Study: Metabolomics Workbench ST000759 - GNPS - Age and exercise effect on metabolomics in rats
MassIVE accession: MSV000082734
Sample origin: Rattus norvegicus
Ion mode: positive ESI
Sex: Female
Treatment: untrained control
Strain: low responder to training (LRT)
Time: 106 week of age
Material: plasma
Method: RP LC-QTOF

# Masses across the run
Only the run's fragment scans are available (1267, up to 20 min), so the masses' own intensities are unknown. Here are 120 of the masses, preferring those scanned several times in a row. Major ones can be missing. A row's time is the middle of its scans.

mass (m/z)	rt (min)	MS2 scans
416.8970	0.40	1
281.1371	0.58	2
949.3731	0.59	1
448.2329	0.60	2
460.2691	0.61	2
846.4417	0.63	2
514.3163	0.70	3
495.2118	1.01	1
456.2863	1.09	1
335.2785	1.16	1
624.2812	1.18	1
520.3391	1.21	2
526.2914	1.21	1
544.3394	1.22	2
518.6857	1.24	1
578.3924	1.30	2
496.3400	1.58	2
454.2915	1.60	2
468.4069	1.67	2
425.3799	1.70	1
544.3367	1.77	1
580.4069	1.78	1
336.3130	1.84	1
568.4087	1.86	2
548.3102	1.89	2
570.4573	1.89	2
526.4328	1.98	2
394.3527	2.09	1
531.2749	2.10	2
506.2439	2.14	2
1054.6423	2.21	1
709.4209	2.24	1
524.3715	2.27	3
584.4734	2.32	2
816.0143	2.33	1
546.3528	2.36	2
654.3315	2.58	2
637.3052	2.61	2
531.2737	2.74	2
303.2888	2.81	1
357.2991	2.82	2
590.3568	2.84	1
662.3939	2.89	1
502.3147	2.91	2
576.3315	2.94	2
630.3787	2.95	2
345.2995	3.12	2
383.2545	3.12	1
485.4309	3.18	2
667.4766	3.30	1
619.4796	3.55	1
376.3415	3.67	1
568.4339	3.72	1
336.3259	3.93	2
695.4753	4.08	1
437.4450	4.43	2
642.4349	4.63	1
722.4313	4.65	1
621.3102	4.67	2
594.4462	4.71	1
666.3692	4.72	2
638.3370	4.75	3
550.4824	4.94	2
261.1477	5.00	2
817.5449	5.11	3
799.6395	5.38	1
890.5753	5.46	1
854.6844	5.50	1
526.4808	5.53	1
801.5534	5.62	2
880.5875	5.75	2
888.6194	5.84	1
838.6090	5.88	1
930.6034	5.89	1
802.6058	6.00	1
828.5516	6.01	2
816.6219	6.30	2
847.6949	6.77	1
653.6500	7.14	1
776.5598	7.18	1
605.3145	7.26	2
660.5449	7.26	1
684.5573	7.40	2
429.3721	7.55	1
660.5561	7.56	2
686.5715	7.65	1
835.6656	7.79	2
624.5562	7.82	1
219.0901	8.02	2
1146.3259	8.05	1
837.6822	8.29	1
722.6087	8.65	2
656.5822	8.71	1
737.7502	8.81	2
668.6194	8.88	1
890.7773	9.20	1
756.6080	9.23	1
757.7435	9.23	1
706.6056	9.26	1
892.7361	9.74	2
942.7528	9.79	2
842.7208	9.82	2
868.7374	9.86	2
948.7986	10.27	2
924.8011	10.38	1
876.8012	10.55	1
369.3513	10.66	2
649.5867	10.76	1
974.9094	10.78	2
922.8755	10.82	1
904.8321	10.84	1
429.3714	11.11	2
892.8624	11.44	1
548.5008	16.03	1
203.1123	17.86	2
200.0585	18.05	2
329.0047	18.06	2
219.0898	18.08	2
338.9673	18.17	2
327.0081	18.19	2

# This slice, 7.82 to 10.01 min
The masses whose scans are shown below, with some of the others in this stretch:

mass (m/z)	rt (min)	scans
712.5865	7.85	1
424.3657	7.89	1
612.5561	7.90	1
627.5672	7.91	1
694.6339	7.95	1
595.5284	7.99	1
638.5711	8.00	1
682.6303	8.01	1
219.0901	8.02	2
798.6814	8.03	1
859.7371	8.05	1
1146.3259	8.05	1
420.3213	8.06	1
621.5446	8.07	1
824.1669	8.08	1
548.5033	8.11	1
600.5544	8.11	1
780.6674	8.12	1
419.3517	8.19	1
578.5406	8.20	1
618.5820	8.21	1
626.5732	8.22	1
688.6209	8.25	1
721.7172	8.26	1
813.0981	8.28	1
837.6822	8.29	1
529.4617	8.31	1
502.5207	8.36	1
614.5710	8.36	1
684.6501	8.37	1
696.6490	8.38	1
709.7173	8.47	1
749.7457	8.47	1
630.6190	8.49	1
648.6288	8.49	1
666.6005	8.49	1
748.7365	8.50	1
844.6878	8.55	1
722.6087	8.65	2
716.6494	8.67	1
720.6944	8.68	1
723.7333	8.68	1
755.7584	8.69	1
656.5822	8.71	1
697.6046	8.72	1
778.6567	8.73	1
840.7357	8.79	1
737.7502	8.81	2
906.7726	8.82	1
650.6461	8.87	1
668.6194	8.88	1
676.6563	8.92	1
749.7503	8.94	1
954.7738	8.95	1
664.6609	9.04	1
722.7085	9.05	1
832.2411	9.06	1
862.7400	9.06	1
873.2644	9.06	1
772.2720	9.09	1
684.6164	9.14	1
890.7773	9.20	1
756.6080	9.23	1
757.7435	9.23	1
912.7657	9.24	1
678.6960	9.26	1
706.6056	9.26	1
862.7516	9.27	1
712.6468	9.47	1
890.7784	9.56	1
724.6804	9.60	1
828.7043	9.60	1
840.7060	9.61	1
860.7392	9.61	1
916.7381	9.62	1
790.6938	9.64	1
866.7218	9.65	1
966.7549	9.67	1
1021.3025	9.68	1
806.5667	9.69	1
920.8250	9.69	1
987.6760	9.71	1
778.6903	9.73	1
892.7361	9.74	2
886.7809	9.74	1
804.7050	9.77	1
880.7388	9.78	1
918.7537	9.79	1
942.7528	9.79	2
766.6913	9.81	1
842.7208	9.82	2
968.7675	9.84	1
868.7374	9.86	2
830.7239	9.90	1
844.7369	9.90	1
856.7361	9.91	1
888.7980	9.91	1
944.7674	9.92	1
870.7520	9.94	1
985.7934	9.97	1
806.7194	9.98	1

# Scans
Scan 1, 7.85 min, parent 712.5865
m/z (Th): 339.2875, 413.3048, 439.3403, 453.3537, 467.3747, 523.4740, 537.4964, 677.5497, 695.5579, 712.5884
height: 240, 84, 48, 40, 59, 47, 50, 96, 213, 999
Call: diacylglycerol; DG 18:1_24:6; C45H74O5; [M+NH4]+. Chain lengths come from the fragments; sn-positions and double-bond positions are open.
Peak formulas, by exact mass:
  413.3048 C27H41O3+
  439.3403 C26H47O5+
  467.3747 C28H51O5+
  523.4740 C33H63O4+
  677.5497 C45H73O4+ loss of H2O + NH3
  695.5579 C45H75O5+ loss of NH3
  712.5884 precursor

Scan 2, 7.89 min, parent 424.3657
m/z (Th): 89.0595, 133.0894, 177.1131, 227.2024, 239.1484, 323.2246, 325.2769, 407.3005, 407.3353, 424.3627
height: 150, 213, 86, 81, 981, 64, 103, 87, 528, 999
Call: Ion formula C22H50NO6+; adduct and structure open. Class: Organooxygen compounds.
Peak formulas, by exact mass:
  239.1484 C10H23O6+
  407.3353 C22H47O6+ loss of NH3
  424.3627 precursor

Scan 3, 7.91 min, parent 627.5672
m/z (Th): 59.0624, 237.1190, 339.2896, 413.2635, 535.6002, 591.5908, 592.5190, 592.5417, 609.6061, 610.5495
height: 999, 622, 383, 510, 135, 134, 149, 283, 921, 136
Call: Tentative composition C37H75N2O5+. This ion alone may not settle the call.

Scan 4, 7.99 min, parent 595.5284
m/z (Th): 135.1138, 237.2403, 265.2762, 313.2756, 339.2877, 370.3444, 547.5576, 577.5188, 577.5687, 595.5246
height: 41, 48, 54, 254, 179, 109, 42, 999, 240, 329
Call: Ion C37H71O5+, likely [M+H]+ of C37H70O5; structure open. Class: Glycerolipids.
Peak formulas, by exact mass:
  313.2756 C19H37O3+
  339.2877 C21H39O3+
  577.5188 C37H69O4+ loss of H2O
  595.5246 precursor

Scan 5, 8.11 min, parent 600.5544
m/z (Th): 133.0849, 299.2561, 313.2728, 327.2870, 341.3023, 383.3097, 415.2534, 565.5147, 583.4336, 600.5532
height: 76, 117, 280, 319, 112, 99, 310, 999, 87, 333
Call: [M+NH4]+ of DG 33:0, C36H70O5 (rule-based lipid annotation).
Peak formulas, by exact mass:
  313.2728 C19H37O3+
  600.5532 precursor

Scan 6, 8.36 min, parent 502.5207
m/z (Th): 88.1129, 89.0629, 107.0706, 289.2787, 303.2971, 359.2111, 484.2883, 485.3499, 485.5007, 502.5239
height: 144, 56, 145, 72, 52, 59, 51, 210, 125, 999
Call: Low-mass fragments fit 107.0706 C4H11O3+, 88.1129 C5H14N+. No confident formula. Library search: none.

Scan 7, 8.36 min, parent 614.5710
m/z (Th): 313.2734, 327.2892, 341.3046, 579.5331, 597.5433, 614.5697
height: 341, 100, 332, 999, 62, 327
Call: Lipid: DG 16:0_18:0 (C37H72O5, [M+NH4]+).
Peak formulas, by exact mass:
  313.2734 C19H37O3+
  327.2892 C20H39O3+
  341.3046 C21H41O3+
  579.5331 C37H71O4+ loss of H2O + NH3
  597.5433 C37H73O5+ loss of NH3
  614.5697 precursor

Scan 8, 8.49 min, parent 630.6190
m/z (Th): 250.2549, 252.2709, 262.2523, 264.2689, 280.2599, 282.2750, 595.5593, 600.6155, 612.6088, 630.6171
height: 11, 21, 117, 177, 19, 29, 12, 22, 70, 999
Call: Precursor ion composition C42H80NO2+; no structure assigned.
Peak formulas, by exact mass:
  262.2523 C18H32N+
  264.2689 C18H34N+
  612.6088 C42H78NO+ loss of H2O
  630.6171 precursor

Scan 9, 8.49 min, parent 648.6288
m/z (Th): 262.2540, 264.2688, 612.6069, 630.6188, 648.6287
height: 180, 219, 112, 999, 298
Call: Ion formula C42H82NO3+; adduct and structure open.
Peak formulas, by exact mass:
  262.2540 C18H32N+
  264.2688 C18H34N+
  612.6069 C42H78NO+ loss of 2 H2O
  630.6188 C42H80NO2+ loss of H2O
  648.6287 precursor

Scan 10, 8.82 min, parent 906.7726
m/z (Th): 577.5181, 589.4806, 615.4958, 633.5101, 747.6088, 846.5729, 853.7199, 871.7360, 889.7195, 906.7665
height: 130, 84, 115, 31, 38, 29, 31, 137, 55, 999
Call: Level 4: C55H104NO8+.
Peak formulas, by exact mass:
  577.5181 C37H69O4+
  589.4806 C37H65O5+
  633.5101 C39H69O6+
  871.7360 C55H99O7+ loss of H2O + NH3
  906.7665 precursor

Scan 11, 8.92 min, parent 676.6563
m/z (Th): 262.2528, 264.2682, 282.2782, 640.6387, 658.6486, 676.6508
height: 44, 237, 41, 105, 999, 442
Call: Ion formula C44H86NO3+; adduct and structure open. Class: Sphingolipids.
Peak formulas, by exact mass:
  262.2528 C18H32N+
  264.2682 C18H34N+
  282.2782 C18H36NO+
  640.6387 C44H82NO+ loss of 2 H2O
  658.6486 C44H84NO2+ loss of H2O

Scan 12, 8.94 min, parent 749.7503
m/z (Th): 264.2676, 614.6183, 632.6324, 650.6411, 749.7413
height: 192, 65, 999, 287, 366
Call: [M+NH4]+ of Cer 48:2;O2, C48H93NO3.
Peak formulas, by exact mass:
  264.2676 C18H34N+
  632.6324 C42H82NO2+
  749.7413 precursor

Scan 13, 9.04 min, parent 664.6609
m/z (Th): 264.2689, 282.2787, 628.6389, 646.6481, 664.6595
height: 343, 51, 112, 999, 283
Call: Level 3: Cer 18:1;O2/25:0 | C43H85NO3 | [M+H]+.
Peak formulas, by exact mass:
  264.2689 C18H34N+
  282.2787 C18H36NO+
  628.6389 C43H82NO+ loss of 2 H2O
  646.6481 C43H84NO2+ loss of H2O
  664.6595 precursor

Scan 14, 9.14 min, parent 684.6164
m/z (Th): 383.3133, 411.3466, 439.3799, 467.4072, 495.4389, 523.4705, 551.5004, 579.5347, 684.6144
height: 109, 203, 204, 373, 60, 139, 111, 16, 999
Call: [M+NH4]+ of TG 38:0, C41H78O6 (rule-based lipid annotation).
Peak formulas, by exact mass:
  411.3466 C25H47O4+
  439.3799 C27H51O4+
  467.4072 C29H55O4+
  495.4389 C31H59O4+
  523.4705 C33H63O4+
  579.5347 C37H71O4+
  684.6144 precursor

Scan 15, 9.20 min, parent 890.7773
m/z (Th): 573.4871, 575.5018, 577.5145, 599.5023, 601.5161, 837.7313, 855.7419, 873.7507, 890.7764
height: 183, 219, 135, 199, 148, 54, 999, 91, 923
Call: Ion C55H104NO7+, likely [M+NH4]+ of C55H100O7; structure open. Class: Glycerolipids.
Peak formulas, by exact mass:
  573.4871 C37H65O4+
  575.5018 C37H67O4+
  601.5161 C39H69O4+
  837.7313 C55H97O5+ loss of 2 H2O + NH3
  855.7419 C55H99O6+ loss of H2O + NH3
  873.7507 C55H101O7+ loss of NH3
  890.7764 precursor

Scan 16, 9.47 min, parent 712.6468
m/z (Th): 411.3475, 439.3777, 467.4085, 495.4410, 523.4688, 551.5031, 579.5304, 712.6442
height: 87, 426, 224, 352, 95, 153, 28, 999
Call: Lipid: TG 40:0 (C43H82O6, [M+NH4]+).
Peak formulas, by exact mass:
  411.3475 C25H47O4+
  439.3777 C27H51O4+
  467.4085 C29H55O4+
  495.4410 C31H59O4+
  551.5031 C35H67O4+
  712.6442 precursor

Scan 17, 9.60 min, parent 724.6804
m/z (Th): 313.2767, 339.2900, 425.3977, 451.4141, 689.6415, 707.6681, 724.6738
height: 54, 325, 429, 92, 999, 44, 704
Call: Fragments are those of a diacylglycerol. Mass fits DG 18:1_24:0, C45H86O5, as [M+NH4]+.
Peak formulas, by exact mass:
  339.2900 C21H39O3+
  425.3977 C27H53O3+
  451.4141 C29H55O3+
  689.6415 C45H85O4+ loss of H2O + NH3
  724.6738 precursor

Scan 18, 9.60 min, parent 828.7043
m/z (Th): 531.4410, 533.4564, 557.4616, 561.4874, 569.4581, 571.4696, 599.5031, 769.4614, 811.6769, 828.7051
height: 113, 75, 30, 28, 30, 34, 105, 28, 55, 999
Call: Level 3: TG 49:5 | C52H90O6 | [M+NH4]+. Sum composition; the individual chains are not resolved.
Peak formulas, by exact mass:
  531.4410 C34H59O4+
  533.4564 C34H61O4+
  561.4874 C36H65O4+
  569.4581 C37H61O4+
  571.4696 C37H63O4+
  599.5031 C39H67O4+
  828.7051 precursor

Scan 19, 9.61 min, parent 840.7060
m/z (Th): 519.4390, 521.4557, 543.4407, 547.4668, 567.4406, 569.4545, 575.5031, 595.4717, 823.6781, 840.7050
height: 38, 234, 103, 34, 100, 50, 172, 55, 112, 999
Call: [M+NH4]+ of TG 50:6, C53H90O6 (rule-based lipid annotation).
Peak formulas, by exact mass:
  519.4390 C33H59O4+
  521.4557 C33H61O4+
  543.4407 C35H59O4+
  567.4406 C37H59O4+
  569.4545 C37H61O4+
  575.5031 C37H67O4+
  595.4717 C39H63O4+
  823.6781 C53H91O6+ loss of NH3
  840.7050 precursor

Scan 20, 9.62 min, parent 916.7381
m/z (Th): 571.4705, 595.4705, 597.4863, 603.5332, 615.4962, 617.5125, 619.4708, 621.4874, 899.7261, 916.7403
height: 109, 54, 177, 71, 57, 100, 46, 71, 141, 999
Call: [M+NH4]+ of TG 56:10, C59H94O6 (rule-based lipid annotation). Sum composition; the individual chains are not resolved.
Peak formulas, by exact mass:
  571.4705 C37H63O4+
  595.4705 C39H63O4+
  597.4863 C39H65O4+
  603.5332 C39H71O4+
  615.4962 C39H67O5+
  617.5125 C39H69O5+
  619.4708 C41H63O4+
  621.4874 C41H65O4+
  916.7403 precursor

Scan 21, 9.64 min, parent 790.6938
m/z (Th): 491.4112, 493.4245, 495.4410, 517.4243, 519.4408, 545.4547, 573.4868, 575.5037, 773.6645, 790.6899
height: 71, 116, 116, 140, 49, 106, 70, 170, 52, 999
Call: [M+NH4]+ of TG 46:3, C49H88O6 (rule-based lipid annotation). Sum composition; the individual chains are not resolved.
Peak formulas, by exact mass:
  491.4112 C31H55O4+
  493.4245 C31H57O4+
  495.4410 C31H59O4+
  517.4243 C33H57O4+
  519.4408 C33H59O4+
  545.4547 C35H61O4+
  573.4868 C37H65O4+
  575.5037 C37H67O4+
  773.6645 C49H89O6+ loss of NH3
  790.6899 precursor

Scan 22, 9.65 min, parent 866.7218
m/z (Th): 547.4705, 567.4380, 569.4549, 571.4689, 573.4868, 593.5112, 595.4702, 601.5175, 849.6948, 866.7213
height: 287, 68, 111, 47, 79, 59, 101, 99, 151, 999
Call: Lipid: TG 52:7 (C55H92O6, [M+NH4]+).
Peak formulas, by exact mass:
  547.4705 C35H63O4+
  567.4380 C37H59O4+
  569.4549 C37H61O4+
  573.4868 C37H65O4+
  593.5112 C37H69O5+
  595.4702 C39H63O4+
  601.5175 C39H69O4+
  849.6948 C55H93O6+ loss of NH3
  866.7213 precursor

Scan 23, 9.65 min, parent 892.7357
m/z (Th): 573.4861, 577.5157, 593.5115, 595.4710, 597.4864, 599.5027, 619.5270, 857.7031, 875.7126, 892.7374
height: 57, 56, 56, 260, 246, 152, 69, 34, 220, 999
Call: Lipid: TG 54:8 (C57H94O6, [M+NH4]+).
Peak formulas, by exact mass:
  573.4861 C37H65O4+
  593.5115 C37H69O5+
  595.4710 C39H63O4+
  597.4864 C39H65O4+
  599.5027 C39H67O4+
  619.5270 C39H71O5+
  857.7031 C57H93O5+ loss of H2O + NH3
  875.7126 C57H95O6+ loss of NH3
  892.7374 precursor

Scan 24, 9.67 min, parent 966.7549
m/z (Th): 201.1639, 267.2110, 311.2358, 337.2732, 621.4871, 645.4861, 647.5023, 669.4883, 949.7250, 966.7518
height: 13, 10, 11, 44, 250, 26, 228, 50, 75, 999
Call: [M+NH4]+ of TG 60:13, C63H96O6 (rule-based lipid annotation).
Peak formulas, by exact mass:
  201.1639 C15H21+
  267.2110 C20H27+
  311.2358 C22H31O+
  337.2732 C21H37O3+
  621.4871 C41H65O4+
  645.4861 C43H65O4+
  647.5023 C43H67O4+
  669.4883 C45H65O4+
  949.7250 C63H97O6+ loss of NH3
  966.7518 precursor

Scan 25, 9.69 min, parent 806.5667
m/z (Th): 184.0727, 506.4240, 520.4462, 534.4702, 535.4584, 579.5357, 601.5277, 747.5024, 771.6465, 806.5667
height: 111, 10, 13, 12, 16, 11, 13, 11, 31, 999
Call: Ion C46H81NO8P+, likely [M+H]+ of C46H80NO8P; structure open. Class: Glycerophospholipids.
Peak formulas, by exact mass:
  184.0727 C5H15NO4P+
  520.4462 C33H60O4+•
  579.5357 C37H71O4+
  806.5667 precursor

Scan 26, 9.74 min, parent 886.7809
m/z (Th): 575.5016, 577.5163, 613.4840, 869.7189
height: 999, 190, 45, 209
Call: Ion C56H104NO6+, likely [M+NH4]+ of C56H100O6; structure open. Class: Glycerolipids.
Peak formulas, by exact mass:
  575.5016 C37H67O4+
  577.5163 C37H69O4+

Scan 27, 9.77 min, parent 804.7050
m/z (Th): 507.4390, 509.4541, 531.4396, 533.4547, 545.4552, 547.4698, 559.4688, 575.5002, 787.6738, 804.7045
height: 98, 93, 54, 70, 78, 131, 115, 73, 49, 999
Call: Ion formula C50H94NO6+; adduct and structure open. Class: Glycerolipids.
Peak formulas, by exact mass:
  507.4390 C32H59O4+
  509.4541 C32H61O4+
  531.4396 C34H59O4+
  533.4547 C34H61O4+
  545.4552 C35H61O4+
  547.4698 C35H63O4+
  804.7045 precursor

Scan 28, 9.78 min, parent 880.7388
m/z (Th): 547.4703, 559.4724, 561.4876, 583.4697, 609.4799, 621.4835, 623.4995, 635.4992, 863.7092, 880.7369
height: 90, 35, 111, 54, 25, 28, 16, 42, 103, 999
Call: Lipid: TG 53:7 (C56H94O6, [M+NH4]+). Sum composition; the individual chains are not resolved.
Peak formulas, by exact mass:
  547.4703 C35H63O4+
  559.4724 C36H63O4+
  561.4876 C36H65O4+
  583.4697 C38H63O4+
  863.7092 C56H95O6+ loss of NH3
  880.7369 precursor

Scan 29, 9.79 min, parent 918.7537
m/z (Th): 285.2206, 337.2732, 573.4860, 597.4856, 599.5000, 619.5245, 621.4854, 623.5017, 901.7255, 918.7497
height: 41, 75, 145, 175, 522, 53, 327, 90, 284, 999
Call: Level 3: TG 56:9 | C59H96O6 | [M+NH4]+.
Peak formulas, by exact mass:
  285.2206 C20H29O+
  337.2732 C21H37O3+
  573.4860 C37H65O4+
  597.4856 C39H65O4+
  621.4854 C41H65O4+
  623.5017 C41H67O4+
  901.7255 C59H97O6+ loss of NH3
  918.7497 precursor

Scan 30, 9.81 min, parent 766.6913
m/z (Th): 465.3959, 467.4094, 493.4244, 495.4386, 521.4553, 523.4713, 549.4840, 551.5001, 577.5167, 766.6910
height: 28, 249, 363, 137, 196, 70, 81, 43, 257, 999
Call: Level 3: TG 44:1 | C47H88O6 | [M+NH4]+.
Peak formulas, by exact mass:
  465.3959 C29H53O4+
  467.4094 C29H55O4+
  493.4244 C31H57O4+
  495.4386 C31H59O4+
  521.4553 C33H61O4+
  523.4713 C33H63O4+
  577.5167 C37H69O4+
  766.6910 precursor

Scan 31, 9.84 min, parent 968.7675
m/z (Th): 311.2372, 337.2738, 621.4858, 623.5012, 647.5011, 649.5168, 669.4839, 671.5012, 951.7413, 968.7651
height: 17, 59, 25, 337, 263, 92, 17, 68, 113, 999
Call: Level 3: TG 60:12 | C63H98O6 | [M+NH4]+.
Peak formulas, by exact mass:
  311.2372 C22H31O+
  337.2738 C21H37O3+
  621.4858 C41H65O4+
  623.5012 C41H67O4+
  647.5011 C43H67O4+
  649.5168 C43H69O4+
  671.5012 C45H67O4+
  951.7413 C63H99O6+ loss of NH3
  968.7651 precursor

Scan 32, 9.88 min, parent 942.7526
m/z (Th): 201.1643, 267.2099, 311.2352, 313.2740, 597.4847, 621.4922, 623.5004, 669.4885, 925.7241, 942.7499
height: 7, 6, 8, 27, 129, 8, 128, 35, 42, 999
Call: Lipid: TG 58:11 (C61H96O6, [M+NH4]+).
Peak formulas, by exact mass:
  201.1643 C15H21+
  267.2099 C20H27+
  313.2740 C19H37O3+
  623.5004 C41H67O4+
  669.4885 C45H65O4+
  925.7241 C61H97O6+ loss of NH3
  942.7499 precursor

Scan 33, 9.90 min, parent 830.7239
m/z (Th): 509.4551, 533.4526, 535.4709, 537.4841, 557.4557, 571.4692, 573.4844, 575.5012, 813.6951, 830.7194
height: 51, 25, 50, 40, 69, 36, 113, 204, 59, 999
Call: Level 3: TG 49:4 | C52H92O6 | [M+NH4]+.
Peak formulas, by exact mass:
  509.4551 C32H61O4+
  535.4709 C34H63O4+
  557.4557 C36H61O4+
  571.4692 C37H63O4+
  575.5012 C37H67O4+
  813.6951 C52H93O6+ loss of NH3
  830.7194 precursor

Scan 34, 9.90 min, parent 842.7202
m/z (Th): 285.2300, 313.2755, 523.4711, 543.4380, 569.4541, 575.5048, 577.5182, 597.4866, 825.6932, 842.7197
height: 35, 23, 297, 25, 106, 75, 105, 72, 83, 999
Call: Level 3: TG 50:5 | C53H92O6 | [M+NH4]+.
Peak formulas, by exact mass:
  313.2755 C19H37O3+
  523.4711 C33H63O4+
  569.4541 C37H61O4+
  575.5048 C37H67O4+
  577.5182 C37H69O4+
  597.4866 C39H65O4+
  825.6932 C53H93O6+ loss of NH3
  842.7197 precursor

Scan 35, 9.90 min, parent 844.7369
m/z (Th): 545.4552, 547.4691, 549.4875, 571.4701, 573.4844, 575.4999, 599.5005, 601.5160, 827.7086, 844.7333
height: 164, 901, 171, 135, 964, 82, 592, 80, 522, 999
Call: Lipid: TG 50:4 (C53H94O6, [M+NH4]+). Only the total of carbons and double bonds is known.
Peak formulas, by exact mass:
  545.4552 C35H61O4+
  549.4875 C35H65O4+
  571.4701 C37H63O4+
  599.5005 C39H67O4+
  827.7086 C53H95O6+ loss of NH3
  844.7333 precursor

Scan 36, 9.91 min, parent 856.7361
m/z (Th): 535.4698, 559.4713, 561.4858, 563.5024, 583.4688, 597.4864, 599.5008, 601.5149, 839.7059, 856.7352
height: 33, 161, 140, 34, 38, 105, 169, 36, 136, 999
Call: triacylglycerol; TG 51:5; C54H94O6; [M+NH4]+. Only the total of carbons and double bonds is known.
Peak formulas, by exact mass:
  535.4698 C34H63O4+
  559.4713 C36H63O4+
  561.4858 C36H65O4+
  563.5024 C36H67O4+
  597.4864 C39H65O4+
  599.5008 C39H67O4+
  856.7352 precursor

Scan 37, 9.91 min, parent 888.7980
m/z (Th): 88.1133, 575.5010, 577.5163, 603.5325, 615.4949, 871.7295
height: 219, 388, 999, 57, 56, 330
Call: Ion formula C56H106NO6+; adduct and structure open.
Peak formulas, by exact mass:
  575.5010 C37H67O4+
  577.5163 C37H69O4+
  603.5325 C39H71O4+

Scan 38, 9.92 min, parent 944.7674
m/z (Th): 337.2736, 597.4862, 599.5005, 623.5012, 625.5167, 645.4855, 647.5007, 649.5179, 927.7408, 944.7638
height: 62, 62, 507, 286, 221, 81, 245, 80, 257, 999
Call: [M+NH4]+ of TG 58:10, C61H98O6 (rule-based lipid annotation). Only the total of carbons and double bonds is known.
Peak formulas, by exact mass:
  337.2736 C21H37O3+
  597.4862 C39H65O4+
  599.5005 C39H67O4+
  623.5012 C41H67O4+
  625.5167 C41H69O4+
  645.4855 C43H65O4+
  647.5007 C43H67O4+
  649.5179 C43H69O4+
  927.7408 C61H99O6+ loss of NH3
  944.7638 precursor

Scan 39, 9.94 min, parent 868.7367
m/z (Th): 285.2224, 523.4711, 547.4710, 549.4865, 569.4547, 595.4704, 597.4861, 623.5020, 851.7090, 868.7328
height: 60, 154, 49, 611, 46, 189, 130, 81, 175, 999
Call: Lipid: TG 52:6 (C55H94O6, [M+NH4]+).
Peak formulas, by exact mass:
  285.2224 C20H29O+
  523.4711 C33H63O4+
  547.4710 C35H63O4+
  549.4865 C35H65O4+
  569.4547 C37H61O4+
  595.4704 C39H63O4+
  597.4861 C39H65O4+
  623.5020 C41H67O4+
  851.7090 C55H95O6+ loss of NH3
  868.7328 precursor

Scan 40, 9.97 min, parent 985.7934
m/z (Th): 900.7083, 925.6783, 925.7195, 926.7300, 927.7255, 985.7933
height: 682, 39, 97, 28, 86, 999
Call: Ion formula C63H105N2O6+; adduct and structure open. This ion alone may not settle the call.
Peak formulas, by exact mass:
  900.7083 C58H94NO6+ loss of C5H11N
  925.7195 C60H95NO6+•
  985.7933 precursor

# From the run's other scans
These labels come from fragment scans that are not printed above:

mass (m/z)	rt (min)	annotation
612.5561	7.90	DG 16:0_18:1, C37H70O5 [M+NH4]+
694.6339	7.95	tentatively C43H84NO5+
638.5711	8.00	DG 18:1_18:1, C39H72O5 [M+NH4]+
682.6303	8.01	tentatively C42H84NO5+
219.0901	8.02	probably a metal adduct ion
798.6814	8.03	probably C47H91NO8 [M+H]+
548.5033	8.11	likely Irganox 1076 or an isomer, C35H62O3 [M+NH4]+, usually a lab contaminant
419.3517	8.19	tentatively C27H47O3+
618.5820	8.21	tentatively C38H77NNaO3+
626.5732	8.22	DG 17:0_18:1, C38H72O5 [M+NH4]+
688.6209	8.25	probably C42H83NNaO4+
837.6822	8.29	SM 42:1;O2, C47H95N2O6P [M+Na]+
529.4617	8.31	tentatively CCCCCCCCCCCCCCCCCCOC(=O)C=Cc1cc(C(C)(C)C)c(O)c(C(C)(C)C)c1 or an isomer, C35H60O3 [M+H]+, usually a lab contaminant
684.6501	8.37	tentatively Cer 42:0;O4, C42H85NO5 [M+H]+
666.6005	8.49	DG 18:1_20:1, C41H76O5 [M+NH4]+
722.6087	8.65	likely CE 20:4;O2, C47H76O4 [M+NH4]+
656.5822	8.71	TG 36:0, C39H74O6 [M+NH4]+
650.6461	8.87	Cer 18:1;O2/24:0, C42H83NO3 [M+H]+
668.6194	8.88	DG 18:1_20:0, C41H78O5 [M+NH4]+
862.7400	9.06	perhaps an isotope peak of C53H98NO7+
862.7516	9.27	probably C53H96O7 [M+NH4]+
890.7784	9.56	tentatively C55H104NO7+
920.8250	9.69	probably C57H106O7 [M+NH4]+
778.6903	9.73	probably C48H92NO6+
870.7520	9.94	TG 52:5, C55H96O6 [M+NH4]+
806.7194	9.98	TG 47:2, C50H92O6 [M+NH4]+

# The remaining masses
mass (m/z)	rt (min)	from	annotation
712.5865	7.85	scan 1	DG 18:1_24:6, C45H74O5 [M+NH4]+
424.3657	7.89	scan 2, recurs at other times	C22H50NO6+ (perhaps background, or a peak's tail)
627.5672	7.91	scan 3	tentatively C37H75N2O5+
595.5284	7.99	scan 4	probably C37H70O5 [M+H]+
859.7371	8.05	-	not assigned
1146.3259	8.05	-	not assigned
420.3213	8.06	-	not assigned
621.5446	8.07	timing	probably [M+H]+ of the molecule that gives 638.5711 (DG 18:1_18:1)
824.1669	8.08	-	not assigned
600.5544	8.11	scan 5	DG 33:0, C36H70O5 [M+NH4]+
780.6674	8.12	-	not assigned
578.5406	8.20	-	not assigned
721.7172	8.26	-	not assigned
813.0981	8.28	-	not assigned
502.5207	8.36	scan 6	not assigned
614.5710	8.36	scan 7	DG 16:0_18:0, C37H72O5 [M+NH4]+
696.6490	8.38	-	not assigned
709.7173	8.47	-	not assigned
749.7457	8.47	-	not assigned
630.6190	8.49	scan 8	C42H80NO2+
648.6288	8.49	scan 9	C42H82NO3+
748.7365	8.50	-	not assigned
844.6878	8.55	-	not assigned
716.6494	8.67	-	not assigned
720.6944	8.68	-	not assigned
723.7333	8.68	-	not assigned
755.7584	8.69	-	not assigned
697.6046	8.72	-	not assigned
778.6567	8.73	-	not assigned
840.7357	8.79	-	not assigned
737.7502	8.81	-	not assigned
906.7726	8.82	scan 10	C55H104NO8+
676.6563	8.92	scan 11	C44H86NO3+
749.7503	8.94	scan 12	Cer 48:2;O2, C48H93NO3 [M+NH4]+
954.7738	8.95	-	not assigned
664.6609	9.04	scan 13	Cer 18:1;O2/25:0, C43H85NO3 [M+H]+
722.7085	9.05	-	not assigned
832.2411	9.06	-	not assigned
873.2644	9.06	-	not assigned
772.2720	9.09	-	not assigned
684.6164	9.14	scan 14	TG 38:0, C41H78O6 [M+NH4]+
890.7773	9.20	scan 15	probably C55H100O7 [M+NH4]+
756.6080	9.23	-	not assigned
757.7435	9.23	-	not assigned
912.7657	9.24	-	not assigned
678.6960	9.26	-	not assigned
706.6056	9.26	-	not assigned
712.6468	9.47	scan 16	TG 40:0, C43H82O6 [M+NH4]+
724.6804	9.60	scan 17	DG 18:1_24:0, C45H86O5 [M+NH4]+
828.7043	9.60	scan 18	TG 49:5, C52H90O6 [M+NH4]+
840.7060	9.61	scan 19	TG 50:6, C53H90O6 [M+NH4]+
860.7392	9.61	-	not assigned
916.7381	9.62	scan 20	TG 56:10, C59H94O6 [M+NH4]+
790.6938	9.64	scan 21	TG 46:3, C49H88O6 [M+NH4]+
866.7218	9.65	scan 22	TG 52:7, C55H92O6 [M+NH4]+
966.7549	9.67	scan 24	TG 60:13, C63H96O6 [M+NH4]+
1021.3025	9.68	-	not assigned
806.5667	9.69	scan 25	probably C46H80NO8P [M+H]+
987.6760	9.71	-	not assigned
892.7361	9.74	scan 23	TG 54:8, C57H94O6 [M+NH4]+
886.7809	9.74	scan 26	probably C56H100O6 [M+NH4]+
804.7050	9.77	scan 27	C50H94NO6+
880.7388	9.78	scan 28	TG 53:7, C56H94O6 [M+NH4]+
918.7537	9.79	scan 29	TG 56:9, C59H96O6 [M+NH4]+
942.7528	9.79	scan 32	TG 58:11, C61H96O6 [M+NH4]+
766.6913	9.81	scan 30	TG 44:1, C47H88O6 [M+NH4]+
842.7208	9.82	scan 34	TG 50:5, C53H92O6 [M+NH4]+
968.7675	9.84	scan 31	TG 60:12, C63H98O6 [M+NH4]+
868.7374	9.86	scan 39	TG 52:6, C55H94O6 [M+NH4]+
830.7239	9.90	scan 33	TG 49:4, C52H92O6 [M+NH4]+
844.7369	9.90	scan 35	TG 50:4, C53H94O6 [M+NH4]+
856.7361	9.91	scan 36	TG 51:5, C54H94O6 [M+NH4]+
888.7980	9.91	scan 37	C56H106NO6+
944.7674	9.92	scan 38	TG 58:10, C61H98O6 [M+NH4]+
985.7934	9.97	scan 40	probably C63H105N2O6+

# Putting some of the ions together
- At 8.00 min, 2 masses probably come from one molecule, DG 18:1_18:1 (C39H72O5): 638.5711 [M+NH4]+ and 621.5446 [M+H]+.